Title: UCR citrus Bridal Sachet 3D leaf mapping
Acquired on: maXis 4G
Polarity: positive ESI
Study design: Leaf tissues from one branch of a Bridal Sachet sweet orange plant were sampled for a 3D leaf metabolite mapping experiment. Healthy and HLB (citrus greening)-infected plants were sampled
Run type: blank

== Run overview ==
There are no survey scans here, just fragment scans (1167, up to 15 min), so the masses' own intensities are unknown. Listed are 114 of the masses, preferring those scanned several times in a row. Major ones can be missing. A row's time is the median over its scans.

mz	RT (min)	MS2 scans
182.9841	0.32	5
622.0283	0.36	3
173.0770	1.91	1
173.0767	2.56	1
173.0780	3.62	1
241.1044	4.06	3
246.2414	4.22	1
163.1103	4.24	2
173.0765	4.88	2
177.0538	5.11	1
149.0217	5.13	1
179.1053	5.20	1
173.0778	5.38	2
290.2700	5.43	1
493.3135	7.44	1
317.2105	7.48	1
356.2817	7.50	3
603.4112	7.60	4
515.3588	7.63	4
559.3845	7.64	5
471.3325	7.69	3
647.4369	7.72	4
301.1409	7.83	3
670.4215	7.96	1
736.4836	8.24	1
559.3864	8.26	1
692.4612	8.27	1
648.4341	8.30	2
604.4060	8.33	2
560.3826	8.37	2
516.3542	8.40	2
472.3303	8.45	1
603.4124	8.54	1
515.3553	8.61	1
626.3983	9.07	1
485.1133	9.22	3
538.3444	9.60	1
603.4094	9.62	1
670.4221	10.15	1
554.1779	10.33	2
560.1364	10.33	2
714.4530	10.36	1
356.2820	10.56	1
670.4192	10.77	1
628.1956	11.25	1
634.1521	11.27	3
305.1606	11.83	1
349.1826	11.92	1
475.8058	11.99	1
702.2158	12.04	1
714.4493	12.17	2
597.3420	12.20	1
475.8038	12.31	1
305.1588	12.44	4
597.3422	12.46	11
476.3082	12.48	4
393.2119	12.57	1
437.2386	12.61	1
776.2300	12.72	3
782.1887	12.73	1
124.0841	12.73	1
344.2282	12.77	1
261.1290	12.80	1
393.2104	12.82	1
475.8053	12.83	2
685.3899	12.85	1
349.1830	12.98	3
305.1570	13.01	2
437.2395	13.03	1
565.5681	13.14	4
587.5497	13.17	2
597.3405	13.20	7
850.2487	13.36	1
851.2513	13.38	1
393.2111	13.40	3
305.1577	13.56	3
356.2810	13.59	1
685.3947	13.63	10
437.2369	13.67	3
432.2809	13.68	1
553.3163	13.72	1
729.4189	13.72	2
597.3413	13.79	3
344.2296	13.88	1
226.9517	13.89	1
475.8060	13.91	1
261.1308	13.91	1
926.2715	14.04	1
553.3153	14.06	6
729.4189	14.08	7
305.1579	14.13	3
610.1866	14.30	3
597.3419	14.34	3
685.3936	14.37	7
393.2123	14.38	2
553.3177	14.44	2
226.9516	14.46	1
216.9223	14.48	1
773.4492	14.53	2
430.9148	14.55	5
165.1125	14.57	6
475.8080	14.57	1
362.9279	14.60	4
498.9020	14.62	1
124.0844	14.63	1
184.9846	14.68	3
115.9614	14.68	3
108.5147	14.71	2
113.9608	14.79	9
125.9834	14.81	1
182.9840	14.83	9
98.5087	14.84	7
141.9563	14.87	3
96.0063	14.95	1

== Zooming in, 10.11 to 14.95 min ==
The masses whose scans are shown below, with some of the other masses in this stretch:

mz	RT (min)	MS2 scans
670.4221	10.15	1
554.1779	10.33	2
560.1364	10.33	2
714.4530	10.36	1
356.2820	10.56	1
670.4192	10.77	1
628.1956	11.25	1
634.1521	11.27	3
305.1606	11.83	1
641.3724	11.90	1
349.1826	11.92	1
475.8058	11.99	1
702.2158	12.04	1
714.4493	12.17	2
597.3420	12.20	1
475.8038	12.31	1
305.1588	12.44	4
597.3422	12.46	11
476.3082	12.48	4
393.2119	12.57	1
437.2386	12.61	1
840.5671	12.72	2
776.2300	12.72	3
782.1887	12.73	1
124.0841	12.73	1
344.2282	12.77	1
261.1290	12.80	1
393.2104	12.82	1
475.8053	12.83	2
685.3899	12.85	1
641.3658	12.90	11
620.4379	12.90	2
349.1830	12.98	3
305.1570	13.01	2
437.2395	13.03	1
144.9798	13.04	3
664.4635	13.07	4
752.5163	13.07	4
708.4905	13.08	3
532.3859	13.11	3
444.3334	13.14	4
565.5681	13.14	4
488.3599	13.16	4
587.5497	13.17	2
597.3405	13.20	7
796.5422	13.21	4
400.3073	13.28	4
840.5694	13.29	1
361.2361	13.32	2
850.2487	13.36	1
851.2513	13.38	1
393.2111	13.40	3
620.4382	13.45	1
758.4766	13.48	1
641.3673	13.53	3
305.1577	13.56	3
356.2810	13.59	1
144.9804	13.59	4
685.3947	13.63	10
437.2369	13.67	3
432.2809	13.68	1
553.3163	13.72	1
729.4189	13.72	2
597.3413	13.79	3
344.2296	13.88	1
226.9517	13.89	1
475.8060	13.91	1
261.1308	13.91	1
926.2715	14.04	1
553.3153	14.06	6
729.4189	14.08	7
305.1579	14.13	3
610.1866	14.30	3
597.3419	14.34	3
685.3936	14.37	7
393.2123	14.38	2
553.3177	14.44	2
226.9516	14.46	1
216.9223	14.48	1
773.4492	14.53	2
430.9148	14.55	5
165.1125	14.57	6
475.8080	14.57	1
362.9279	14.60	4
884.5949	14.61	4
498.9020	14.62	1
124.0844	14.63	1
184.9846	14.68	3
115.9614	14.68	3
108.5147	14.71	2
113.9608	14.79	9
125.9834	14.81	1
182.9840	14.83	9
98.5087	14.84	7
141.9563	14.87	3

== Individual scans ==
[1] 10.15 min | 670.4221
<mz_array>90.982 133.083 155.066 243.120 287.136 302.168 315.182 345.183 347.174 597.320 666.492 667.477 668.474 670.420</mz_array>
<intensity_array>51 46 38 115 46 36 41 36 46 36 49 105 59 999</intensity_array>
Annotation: Not annotated.

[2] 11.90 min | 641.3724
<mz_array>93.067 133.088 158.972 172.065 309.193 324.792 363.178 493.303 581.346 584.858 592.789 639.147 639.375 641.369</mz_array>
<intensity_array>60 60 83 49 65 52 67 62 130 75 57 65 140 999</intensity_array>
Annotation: Best ion formula, uncertain: C32H58KO10+. Another ion of the same compound would help confirm this.

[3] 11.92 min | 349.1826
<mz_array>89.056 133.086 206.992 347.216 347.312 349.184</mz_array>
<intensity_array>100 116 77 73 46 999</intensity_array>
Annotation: [M+Na]+ of C14H30O8; a weak lead is heptaethylene glycol, OCCOCCOCCOCCOCCOCCOCCO or something close to it.

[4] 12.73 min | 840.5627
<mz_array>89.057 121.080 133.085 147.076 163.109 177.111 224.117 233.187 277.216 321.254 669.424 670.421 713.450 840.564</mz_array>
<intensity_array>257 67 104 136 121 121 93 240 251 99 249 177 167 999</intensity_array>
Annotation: Composition C42H82NO15+; not identified further. A better scan would help confirm this. Confidence 0.92.
Annotated peaks: m/z 321.254 C24H33+; m/z 840.564 C42H82NO15+ (precursor)

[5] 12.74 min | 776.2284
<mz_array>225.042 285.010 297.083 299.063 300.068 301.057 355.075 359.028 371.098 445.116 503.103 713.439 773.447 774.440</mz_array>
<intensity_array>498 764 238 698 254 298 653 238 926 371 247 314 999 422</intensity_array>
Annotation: Reads as siloxane background ion. A better scan would help confirm this. Confidence 0.93.

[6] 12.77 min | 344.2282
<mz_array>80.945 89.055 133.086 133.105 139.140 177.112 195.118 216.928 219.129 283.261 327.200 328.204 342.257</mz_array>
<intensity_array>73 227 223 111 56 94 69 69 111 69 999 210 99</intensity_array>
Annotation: heptaethylene glycol, OCCOCCOCCOCCOCCOCCOCCO; C14H30O8, [M+NH4]+. No standard was run. A better scan would help confirm this. Confidence 0.90.
Candidates for C14H30O8 [M+NH4]+, with the chance of each: heptaethylene glycol, OCCOCCOCCOCCOCCOCCOCCO (90%); something else (10%)
Annotated peaks: m/z 327.200 C14H31O8+ (NH3 lost)

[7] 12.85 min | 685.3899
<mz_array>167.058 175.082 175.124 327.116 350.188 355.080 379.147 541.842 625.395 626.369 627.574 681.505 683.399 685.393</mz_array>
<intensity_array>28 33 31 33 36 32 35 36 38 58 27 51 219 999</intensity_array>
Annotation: Composition C34H62KO11+; not identified further. Another ion of the same compound would help confirm this.

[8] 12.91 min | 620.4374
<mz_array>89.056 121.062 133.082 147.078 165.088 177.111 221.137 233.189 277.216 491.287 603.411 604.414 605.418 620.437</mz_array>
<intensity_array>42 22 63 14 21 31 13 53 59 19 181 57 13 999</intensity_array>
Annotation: Tentatively Igepal CA, CC(C)(C)CC(C)(C)c1ccc(OCCOCCOCCOCCOCCOCCOCCOCCOCCO)cc1 (C32H58O10, [M+NH4]+). Confidence 0.60. Likely class: Benzene and substituted derivatives.
Candidates for C32H58O10 [M+NH4]+, with the chance of each: Igepal CA, CC(C)(C)CC(C)(C)c1ccc(OCCOCCOCCOCCOCCOCCOCCOCCOCCO)cc1 (60%); CCCCCCCCc1ccc(OCCOCCOCCOCCOCCOCCOCCOCCOCCO)cc1 (13%); something else (27%)
Annotated peaks: m/z 221.137 C10H21O5+; m/z 491.287 C24H43O10+ (C8H19N lost); m/z 603.411 C32H59O10+ (NH3 lost); m/z 620.437 C32H62NO10+ (precursor)

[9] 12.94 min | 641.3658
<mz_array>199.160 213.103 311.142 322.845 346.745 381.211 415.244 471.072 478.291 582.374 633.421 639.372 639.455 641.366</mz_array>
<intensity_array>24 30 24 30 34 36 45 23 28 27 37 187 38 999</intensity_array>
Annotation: Composition C32H58KO10+; not identified further. Another ion of the same compound would help confirm this.

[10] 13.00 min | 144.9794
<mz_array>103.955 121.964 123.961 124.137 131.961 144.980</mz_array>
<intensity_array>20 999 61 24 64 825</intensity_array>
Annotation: Reads as inorganic or metal-containing ion. A better scan would help confirm this. Confidence 0.67.

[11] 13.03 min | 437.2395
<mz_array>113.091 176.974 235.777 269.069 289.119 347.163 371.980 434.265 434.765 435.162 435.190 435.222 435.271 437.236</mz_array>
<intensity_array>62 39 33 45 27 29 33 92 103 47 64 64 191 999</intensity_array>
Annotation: Best ion formula, uncertain: C18H38NaO10+. Another ion of the same compound would help confirm this.

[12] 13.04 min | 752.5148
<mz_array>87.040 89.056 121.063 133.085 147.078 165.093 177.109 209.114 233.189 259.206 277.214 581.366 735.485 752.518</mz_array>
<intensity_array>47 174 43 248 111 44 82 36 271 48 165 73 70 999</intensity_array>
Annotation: [M+NH4]+ of C38H70O13; a weak lead is CC(C)(C)CC(C)(C)c1ccc(OCCOCCOCCOCCOCCOCCOCCOCCOCCOCCOCCOCCO)cc1 or something close to it. Confidence 0.52.
Candidates for C38H70O13 [M+NH4]+, with the chance of each: CC(C)(C)CC(C)(C)c1ccc(OCCOCCOCCOCCOCCOCCOCCOCCOCCOCCOCCOCCO)cc1 (47%); CCCCCCCCc1ccc(OCCOCCOCCOCCOCCOCCOCCOCCOCCOCCOCCOCCO)cc1 (12%); something else (41%)
Annotated peaks: m/z 259.206 C18H27O+; m/z 735.485 C38H71O13+ (NH3 lost); m/z 752.518 C38H74NO13+ (precursor)

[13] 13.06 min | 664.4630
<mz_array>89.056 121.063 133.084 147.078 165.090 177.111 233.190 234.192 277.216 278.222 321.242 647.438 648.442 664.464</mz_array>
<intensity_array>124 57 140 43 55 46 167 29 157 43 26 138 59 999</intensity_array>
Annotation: Tentatively Oxtoxynol-10, CC(C)(C)CC(C)(C)c1ccc(OCCOCCOCCOCCOCCOCCOCCOCCOCCOCCO)cc1 (C34H62O11, [M+NH4]+). Confidence 0.58. Likely class: Benzene and substituted derivatives.
Candidates for C34H62O11 [M+NH4]+, with the chance of each: Oxtoxynol-10, CC(C)(C)CC(C)(C)c1ccc(OCCOCCOCCOCCOCCOCCOCCOCCOCCOCCO)cc1 (58%); CCCCCCCCc1ccc(OCCOCCOCCOCCOCCOCCOCCOCCOCCOCCO)cc1 (10%); CCCCCC(C)(C)c1ccc(OCCOCCOCCOCCOCCOCCOCCOCCOCCOCCO)cc1 (4%); something else (28%)
Annotated peaks: m/z 321.242 C20H33O3+; m/z 647.438 C34H63O11+ (NH3 lost); m/z 664.464 C34H66NO11+ (precursor)

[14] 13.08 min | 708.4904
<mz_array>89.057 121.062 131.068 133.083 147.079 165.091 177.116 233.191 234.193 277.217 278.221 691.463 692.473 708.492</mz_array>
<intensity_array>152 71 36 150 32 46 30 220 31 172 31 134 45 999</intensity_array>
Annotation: Tentatively Octoxynol-11, CC(C)(C)CC(C)(C)c1ccc(OCCOCCOCCOCCOCCOCCOCCOCCOCCOCCOCCO)cc1 (C36H66O12, [M+NH4]+). Confidence 0.51.
Candidates for C36H66O12 [M+NH4]+, with the chance of each: Octoxynol-11, CC(C)(C)CC(C)(C)c1ccc(OCCOCCOCCOCCOCCOCCOCCOCCOCCOCCOCCO)cc1 (51%); CCCCCCCCc1ccc(OCCOCCOCCOCCOCCOCCOCCOCCOCCOCCOCCO)cc1 (11%); something else (38%)
Annotated peaks: m/z 147.079 C10H11O+; m/z 691.463 C36H67O12+ (NH3 lost); m/z 708.492 C36H70NO12+ (precursor)

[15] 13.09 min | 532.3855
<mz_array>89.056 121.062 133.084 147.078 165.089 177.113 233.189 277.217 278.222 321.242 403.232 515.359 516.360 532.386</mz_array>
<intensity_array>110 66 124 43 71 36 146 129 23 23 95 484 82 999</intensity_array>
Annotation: Likely CC(C)(C)CC(C)(C)c1ccc(OCCOCCOCCOCCOCCOCCOCCO)cc1 (C28H50O8, [M+NH4]+). Confidence 0.76. Likely class: Benzene and substituted derivatives.
Candidates for C28H50O8 [M+NH4]+, with the chance of each: CC(C)(C)CC(C)(C)c1ccc(OCCOCCOCCOCCOCCOCCOCCO)cc1 (76%); CCCCCC(C)(C)c1ccc(OCCOCCOCCOCCOCCOCCOCCO)cc1 (4%); something else (20%)
Annotated peaks: m/z 403.232 C20H35O8+ from *c1ccc(OCCOCCOCCOCCOCCOCCOCCO)cc1; m/z 515.359 C28H51O8+ (NH3 lost); m/z 532.386 C28H54NO8+ (precursor)

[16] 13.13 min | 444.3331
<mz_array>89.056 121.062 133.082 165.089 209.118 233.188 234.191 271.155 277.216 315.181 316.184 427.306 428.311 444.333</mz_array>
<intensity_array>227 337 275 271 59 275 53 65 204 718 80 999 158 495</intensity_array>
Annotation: Likely CC(C)(C)CC(C)(C)c1ccc(OCCOCCOCCOCCOCCO)cc1 (C24H42O6, [M+NH4]+). Confidence 0.73. Likely class: Benzene and substituted derivatives.
Candidates for C24H42O6 [M+NH4]+, with the chance of each: CC(C)(C)CC(C)(C)c1ccc(OCCOCCOCCOCCOCCO)cc1 (73%); CCCCCC(C)(C)c1ccc(OCCOCCOCCOCCOCCO)cc1 (5%); something else (22%)
Annotated peaks: m/z 209.118 C12H17O3+; m/z 271.155 C14H23O5+ (C10H23NO lost); m/z 315.181 C16H27O6+ from *c1ccc(OCCOCCOCCOCCOCCO)cc1; m/z 427.306 C24H43O6+ (NH3 lost); m/z 444.333 C24H46NO6+ (precursor)

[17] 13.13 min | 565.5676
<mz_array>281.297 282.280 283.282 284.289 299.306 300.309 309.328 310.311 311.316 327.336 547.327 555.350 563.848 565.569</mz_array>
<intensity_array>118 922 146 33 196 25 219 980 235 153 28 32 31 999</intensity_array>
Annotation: Likely N-[2-(hexadecanoylamino)ethyl]octadecanamide, CCCCCCCCCCCCCCCCCC(=O)NCCNC(=O)CCCCCCCCCCCCCCC or a close isomer (C36H72N2O2, [M+H]+). Confidence 0.73.
Annotated peaks: m/z 282.280 C18H36NO+; m/z 299.306 C18H39N2O+; m/z 309.328 C20H41N2+; m/z 310.311 C20H40NO+; m/z 327.336 C20H43N2O+; m/z 565.569 C36H73N2O2+ (precursor)

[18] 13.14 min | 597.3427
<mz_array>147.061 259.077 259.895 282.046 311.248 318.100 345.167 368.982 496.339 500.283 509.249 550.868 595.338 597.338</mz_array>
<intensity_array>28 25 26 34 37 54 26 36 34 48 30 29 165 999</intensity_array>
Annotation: Composition C30H54KO9+; not identified further. Another ion of the same compound would help confirm this.

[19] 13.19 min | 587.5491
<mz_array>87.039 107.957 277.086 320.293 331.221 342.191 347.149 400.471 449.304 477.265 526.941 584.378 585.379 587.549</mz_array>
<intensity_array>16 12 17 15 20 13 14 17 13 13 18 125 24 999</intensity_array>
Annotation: Appears at about the same time as scan 17, and together they fit one molecule, C36H72N2O2, as [M+H]+ there and [M+Na]+ here. So this ion is probably C36H72N2NaO2+.

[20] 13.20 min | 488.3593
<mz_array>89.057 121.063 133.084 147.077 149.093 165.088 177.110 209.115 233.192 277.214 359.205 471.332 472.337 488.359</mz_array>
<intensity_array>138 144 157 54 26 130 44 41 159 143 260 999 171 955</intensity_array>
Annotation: Likely CC(C)(C)CC(C)(C)c1ccc(OCCOCCOCCOCCOCCOCCO)cc1 (C26H46O7, [M+NH4]+). Confidence 0.76. Likely class: Benzene and substituted derivatives.
Candidates for C26H46O7 [M+NH4]+, with the chance of each: CC(C)(C)CC(C)(C)c1ccc(OCCOCCOCCOCCOCCOCCO)cc1 (76%); something else (24%)
Annotated peaks: m/z 209.115 C12H17O3+; m/z 359.205 C18H31O7+ from *c1ccc(OCCOCCOCCOCCOCCOCCO)cc1; m/z 471.332 C26H47O7+ (NH3 lost); m/z 488.359 C26H50NO7+ (precursor)

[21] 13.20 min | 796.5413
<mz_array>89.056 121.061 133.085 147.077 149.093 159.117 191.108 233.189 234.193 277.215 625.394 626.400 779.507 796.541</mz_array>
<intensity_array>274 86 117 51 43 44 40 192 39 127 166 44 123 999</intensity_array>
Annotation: Composition C40H78NO14+; not identified further. A better scan would help confirm this.

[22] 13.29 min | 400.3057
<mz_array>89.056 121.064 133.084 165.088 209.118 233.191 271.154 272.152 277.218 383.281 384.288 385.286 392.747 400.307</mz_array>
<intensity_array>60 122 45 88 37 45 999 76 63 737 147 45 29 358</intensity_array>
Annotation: Tentatively Triton X-45(n=4), CC(C)(C)CC(C)(C)c1ccc(OCCOCCOCCOCCO)cc1 (C22H38O5, [M+NH4]+). Confidence 0.68. Likely class: Benzene and substituted derivatives.
Candidates for C22H38O5 [M+NH4]+, with the chance of each: Triton X-45(n=4), CC(C)(C)CC(C)(C)c1ccc(OCCOCCOCCOCCO)cc1 (68%); CCCCCC(C)(C)c1ccc(OCCOCCOCCOCCO)cc1 (3%); something else (29%)
Annotated peaks: m/z 271.154 C14H23O5+ (C8H19N lost); m/z 383.281 C22H39O5+ (NH3 lost); m/z 400.307 C22H42NO5+ (precursor)

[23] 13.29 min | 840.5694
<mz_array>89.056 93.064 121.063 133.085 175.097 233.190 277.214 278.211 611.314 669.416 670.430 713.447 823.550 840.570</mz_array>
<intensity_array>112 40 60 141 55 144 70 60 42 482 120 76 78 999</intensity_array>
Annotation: Composition C42H82NO15+; not identified further. A better scan would help confirm this. Confidence 0.97.
Annotated peaks: m/z 175.097 C8H15O4+; m/z 278.211 C17H28NO2+; m/z 670.430 C32H64NO13+ (C10H18O2 lost); m/z 840.570 C42H82NO15+ (precursor)

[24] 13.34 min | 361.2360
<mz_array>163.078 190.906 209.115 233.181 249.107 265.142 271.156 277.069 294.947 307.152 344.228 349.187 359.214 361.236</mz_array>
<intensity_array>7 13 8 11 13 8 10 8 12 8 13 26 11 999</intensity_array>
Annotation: Best ion formula, uncertain: C20H34NaO4+. Another ion of the same compound would help confirm this.

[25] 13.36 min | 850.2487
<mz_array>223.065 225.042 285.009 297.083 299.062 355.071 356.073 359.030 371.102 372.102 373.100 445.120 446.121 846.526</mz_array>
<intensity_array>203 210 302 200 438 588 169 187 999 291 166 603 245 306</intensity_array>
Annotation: Reads as siloxane background ion. Confidence 0.95.

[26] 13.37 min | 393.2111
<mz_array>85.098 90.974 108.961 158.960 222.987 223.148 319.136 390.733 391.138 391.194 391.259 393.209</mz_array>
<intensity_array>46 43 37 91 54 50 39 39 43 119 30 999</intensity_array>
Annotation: Composition C16H34NaO9+; not identified further. Another ion of the same compound would help confirm this.

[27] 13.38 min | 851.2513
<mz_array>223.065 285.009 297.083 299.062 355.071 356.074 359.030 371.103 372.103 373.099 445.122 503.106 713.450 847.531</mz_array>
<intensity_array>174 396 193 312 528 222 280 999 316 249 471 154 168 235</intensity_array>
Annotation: Reads as siloxane background ion. Confidence 0.95.

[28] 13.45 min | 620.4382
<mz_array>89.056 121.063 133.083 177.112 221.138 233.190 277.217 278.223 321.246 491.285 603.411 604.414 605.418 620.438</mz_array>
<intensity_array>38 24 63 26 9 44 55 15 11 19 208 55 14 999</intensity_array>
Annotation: Tentatively Igepal CA, CC(C)(C)CC(C)(C)c1ccc(OCCOCCOCCOCCOCCOCCOCCOCCOCCO)cc1 (C32H58O10, [M+NH4]+). Confidence 0.60. Likely class: Benzene and substituted derivatives.
Candidates for C32H58O10 [M+NH4]+, with the chance of each: Igepal CA, CC(C)(C)CC(C)(C)c1ccc(OCCOCCOCCOCCOCCOCCOCCOCCOCCO)cc1 (60%); CCCCCCCCc1ccc(OCCOCCOCCOCCOCCOCCOCCOCCOCCO)cc1 (13%); something else (27%)
Annotated peaks: m/z 221.138 C10H21O5+; m/z 491.285 C24H43O10+ (C8H19N lost); m/z 603.411 C32H59O10+ (NH3 lost); m/z 620.438 C32H62NO10+ (precursor)

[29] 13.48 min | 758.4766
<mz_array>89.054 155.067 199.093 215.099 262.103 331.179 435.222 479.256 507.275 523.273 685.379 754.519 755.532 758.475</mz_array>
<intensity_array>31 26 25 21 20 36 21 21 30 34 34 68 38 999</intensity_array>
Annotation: Best ion formula, uncertain: C32H72NO18+. Another ion of the same compound would help confirm this.

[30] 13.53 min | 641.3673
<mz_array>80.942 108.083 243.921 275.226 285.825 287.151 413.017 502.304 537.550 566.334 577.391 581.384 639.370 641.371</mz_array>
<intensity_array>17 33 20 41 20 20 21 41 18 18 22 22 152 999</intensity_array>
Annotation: Composition C32H58KO10+; not identified further. Another ion of the same compound would help confirm this.

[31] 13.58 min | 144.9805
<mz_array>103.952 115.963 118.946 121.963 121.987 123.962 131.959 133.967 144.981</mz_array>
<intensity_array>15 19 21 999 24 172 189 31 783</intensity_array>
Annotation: Reads as inorganic or metal-containing ion. Confidence 0.80.

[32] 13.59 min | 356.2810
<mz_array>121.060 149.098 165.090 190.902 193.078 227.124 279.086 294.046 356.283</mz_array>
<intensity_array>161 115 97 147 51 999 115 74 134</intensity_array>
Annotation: Composition C20H38NO4+; not identified further. A better scan would help confirm this. Much of the strong signal is not assigned to this ion.

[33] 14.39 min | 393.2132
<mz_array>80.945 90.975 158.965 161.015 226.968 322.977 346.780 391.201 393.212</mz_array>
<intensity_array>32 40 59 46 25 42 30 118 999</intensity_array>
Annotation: Best ion formula, uncertain: C16H34NaO9+. Another ion of the same compound would help confirm this.

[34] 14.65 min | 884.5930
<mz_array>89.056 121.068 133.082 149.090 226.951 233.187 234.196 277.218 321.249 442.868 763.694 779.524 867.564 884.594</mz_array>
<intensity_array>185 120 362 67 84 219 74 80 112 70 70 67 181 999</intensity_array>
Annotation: Precursor loses NH3 to 867.564. Fragments with one fitting formula: 149.090 C5H13N2O3+.

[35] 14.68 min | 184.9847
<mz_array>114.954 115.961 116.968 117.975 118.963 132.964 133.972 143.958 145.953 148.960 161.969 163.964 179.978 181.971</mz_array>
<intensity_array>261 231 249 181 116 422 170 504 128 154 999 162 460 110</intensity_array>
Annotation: Reads as inorganic or metal-containing ion. Confidence 0.80.

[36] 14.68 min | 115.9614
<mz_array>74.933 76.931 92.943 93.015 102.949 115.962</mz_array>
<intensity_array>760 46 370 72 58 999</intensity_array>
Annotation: Reads as inorganic or metal-containing ion. Confidence 0.80.

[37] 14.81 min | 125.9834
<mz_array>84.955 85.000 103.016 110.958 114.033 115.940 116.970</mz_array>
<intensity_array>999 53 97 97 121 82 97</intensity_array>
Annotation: Reads as inorganic or metal-containing ion. A better scan would help confirm this. Confidence 0.70.

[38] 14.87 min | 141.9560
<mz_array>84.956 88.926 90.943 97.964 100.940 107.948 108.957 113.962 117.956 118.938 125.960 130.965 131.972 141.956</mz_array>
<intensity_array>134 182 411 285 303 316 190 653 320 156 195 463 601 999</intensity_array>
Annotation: Reads as inorganic or metal-containing ion. Confidence 0.80.

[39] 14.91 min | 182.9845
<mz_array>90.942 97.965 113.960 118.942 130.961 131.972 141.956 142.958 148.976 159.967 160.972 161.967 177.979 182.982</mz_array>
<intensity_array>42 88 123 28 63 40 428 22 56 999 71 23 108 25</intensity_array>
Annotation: Reads as inorganic or metal-containing ion. Confidence 0.80.

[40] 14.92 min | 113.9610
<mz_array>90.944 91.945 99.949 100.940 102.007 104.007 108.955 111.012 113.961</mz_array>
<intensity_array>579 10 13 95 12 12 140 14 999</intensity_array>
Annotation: Reads as inorganic or metal-containing ion. A better scan would help confirm this. Confidence 0.76.

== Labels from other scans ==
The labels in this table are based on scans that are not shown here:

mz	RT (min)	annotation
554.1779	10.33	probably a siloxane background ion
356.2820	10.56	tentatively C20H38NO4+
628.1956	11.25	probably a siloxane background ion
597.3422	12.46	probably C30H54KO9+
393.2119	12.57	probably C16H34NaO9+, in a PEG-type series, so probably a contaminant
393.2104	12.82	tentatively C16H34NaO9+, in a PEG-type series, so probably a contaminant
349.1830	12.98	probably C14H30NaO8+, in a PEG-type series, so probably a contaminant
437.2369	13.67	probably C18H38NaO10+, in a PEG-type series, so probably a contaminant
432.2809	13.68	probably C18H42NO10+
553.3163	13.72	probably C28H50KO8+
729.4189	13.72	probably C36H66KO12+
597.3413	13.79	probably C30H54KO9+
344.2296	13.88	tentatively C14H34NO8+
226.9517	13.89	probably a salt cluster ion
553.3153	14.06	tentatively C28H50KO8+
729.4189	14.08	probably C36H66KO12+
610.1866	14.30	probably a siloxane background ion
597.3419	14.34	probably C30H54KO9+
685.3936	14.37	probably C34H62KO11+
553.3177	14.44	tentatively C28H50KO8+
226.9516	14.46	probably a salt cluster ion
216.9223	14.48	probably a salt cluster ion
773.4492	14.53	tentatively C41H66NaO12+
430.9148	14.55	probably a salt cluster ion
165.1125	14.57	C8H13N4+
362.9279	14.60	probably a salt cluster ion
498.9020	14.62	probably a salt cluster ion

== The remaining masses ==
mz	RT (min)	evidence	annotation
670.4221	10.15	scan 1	no label
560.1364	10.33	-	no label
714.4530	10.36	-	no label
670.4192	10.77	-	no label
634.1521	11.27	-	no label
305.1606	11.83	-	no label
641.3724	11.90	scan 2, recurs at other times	tentatively C32H58KO10+ (perhaps background, or a peak's tail)
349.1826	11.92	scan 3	tentatively heptaethylene glycol or an isomer, C14H30O8 [M+Na]+, usually a lab contaminant
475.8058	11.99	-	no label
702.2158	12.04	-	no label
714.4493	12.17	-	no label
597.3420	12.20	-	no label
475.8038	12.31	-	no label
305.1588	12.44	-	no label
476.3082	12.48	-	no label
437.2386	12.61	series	likely a PEG-type polymer or detergent, one of a series 44.026 Da apart in neutral mass
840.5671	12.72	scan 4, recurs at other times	probably C42H82NO15+ (perhaps background, or a peak's tail)
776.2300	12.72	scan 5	probably a siloxane background ion
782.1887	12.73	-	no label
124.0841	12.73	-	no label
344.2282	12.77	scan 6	likely heptaethylene glycol, C14H30O8 [M+NH4]+, usually a lab contaminant
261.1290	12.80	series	likely a PEG-type polymer or detergent, one of a series 44.026 Da apart in neutral mass
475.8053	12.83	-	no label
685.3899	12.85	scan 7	probably C34H62KO11+
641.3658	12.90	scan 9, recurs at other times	probably C32H58KO10+ (perhaps background, or a peak's tail)
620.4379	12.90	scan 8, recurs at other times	tentatively Igepal CA, C32H58O10 [M+NH4]+, usually a lab contaminant (perhaps background, or a peak's tail)
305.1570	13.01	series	likely a PEG-type polymer or detergent, one of a series 44.026 Da apart in neutral mass
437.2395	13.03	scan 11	tentatively C18H38NaO10+, in a PEG-type series, so probably a contaminant
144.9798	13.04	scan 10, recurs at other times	probably an inorganic or metal-containing ion (perhaps background, or a peak's tail)
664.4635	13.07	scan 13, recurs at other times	tentatively Oxtoxynol-10, C34H62O11 [M+NH4]+, usually a lab contaminant (perhaps background, or a peak's tail)
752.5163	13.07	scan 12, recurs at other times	tentatively CC(C)(C)CC(C)(C)c1ccc(OCCOCCOCCOCCOCCOCCOCCOCCOCCOCCOCCOCCO)cc1 or an isomer, C38H70O13 [M+NH4]+, usually a lab contaminant (perhaps background, or a peak's tail)
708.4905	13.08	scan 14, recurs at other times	tentatively Octoxynol-11, C36H66O12 [M+NH4]+, usually a lab contaminant (perhaps background, or a peak's tail)
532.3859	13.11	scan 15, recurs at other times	likely CC(C)(C)CC(C)(C)c1ccc(OCCOCCOCCOCCOCCOCCOCCO)cc1, C28H50O8 [M+NH4]+, usually a lab contaminant (perhaps background, or a peak's tail)
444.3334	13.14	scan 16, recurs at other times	likely CC(C)(C)CC(C)(C)c1ccc(OCCOCCOCCOCCOCCO)cc1, C24H42O6 [M+NH4]+, usually a lab contaminant (perhaps background, or a peak's tail)
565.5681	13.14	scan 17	likely N-[2-(hexadecanoylamino)ethyl]octadecanamide or an isomer, C36H72N2O2 [M+H]+, usually a lab contaminant
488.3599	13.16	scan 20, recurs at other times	likely CC(C)(C)CC(C)(C)c1ccc(OCCOCCOCCOCCOCCOCCO)cc1, C26H46O7 [M+NH4]+, usually a lab contaminant (perhaps background, or a peak's tail)
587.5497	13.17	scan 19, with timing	probably [M+Na]+ of the molecule that gives 565.5681 (likely N-[2-(hexadecanoylamino)ethyl]octadecanamide or an isomer), usually a lab contaminant
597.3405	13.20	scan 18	probably C30H54KO9+
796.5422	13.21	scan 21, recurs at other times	probably C40H78NO14+ (perhaps background, or a peak's tail)
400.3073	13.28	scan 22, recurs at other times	tentatively Triton X-45(n=4), C22H38O5 [M+NH4]+, usually a lab contaminant (perhaps background, or a peak's tail)
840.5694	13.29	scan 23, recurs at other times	probably C42H82NO15+ (perhaps background, or a peak's tail)
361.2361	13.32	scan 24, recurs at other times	tentatively C20H34NaO4+ (perhaps background, or a peak's tail)
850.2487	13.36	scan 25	probably a siloxane background ion
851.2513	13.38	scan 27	probably a siloxane background ion
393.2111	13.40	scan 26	probably C16H34NaO9+, in a PEG-type series, so probably a contaminant
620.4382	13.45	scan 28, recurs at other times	tentatively Igepal CA, C32H58O10 [M+NH4]+, usually a lab contaminant (perhaps background, or a peak's tail)
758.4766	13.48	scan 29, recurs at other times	tentatively C32H72NO18+ (perhaps background, or a peak's tail)
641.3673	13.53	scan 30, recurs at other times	probably C32H58KO10+ (perhaps background, or a peak's tail)
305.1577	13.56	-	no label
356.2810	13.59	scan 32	probably C20H38NO4+ (the spectrum may be mixed)
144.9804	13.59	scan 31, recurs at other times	probably an inorganic or metal-containing ion (perhaps background, or a peak's tail)
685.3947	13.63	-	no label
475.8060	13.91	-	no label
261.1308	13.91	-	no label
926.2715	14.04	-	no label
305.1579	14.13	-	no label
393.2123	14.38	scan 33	tentatively C16H34NaO9+
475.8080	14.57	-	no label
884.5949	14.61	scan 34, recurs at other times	no label (perhaps background, or a peak's tail)
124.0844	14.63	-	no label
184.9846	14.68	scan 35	probably an inorganic or metal-containing ion
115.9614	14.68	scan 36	probably an inorganic or metal-containing ion
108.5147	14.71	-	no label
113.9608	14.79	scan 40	probably an inorganic or metal-containing ion
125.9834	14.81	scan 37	probably an inorganic or metal-containing ion
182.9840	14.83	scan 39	probably an inorganic or metal-containing ion
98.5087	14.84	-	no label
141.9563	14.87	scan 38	probably an inorganic or metal-containing ion

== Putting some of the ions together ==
- At 13.14 min, 2 masses probably come from one molecule, likely N-[2-(hexadecanoylamino)ethyl]octadecanamide or an isomer (C36H72N2O2), usually a lab contaminant: 565.5681 [M+H]+ and 587.5497 [M+Na]+.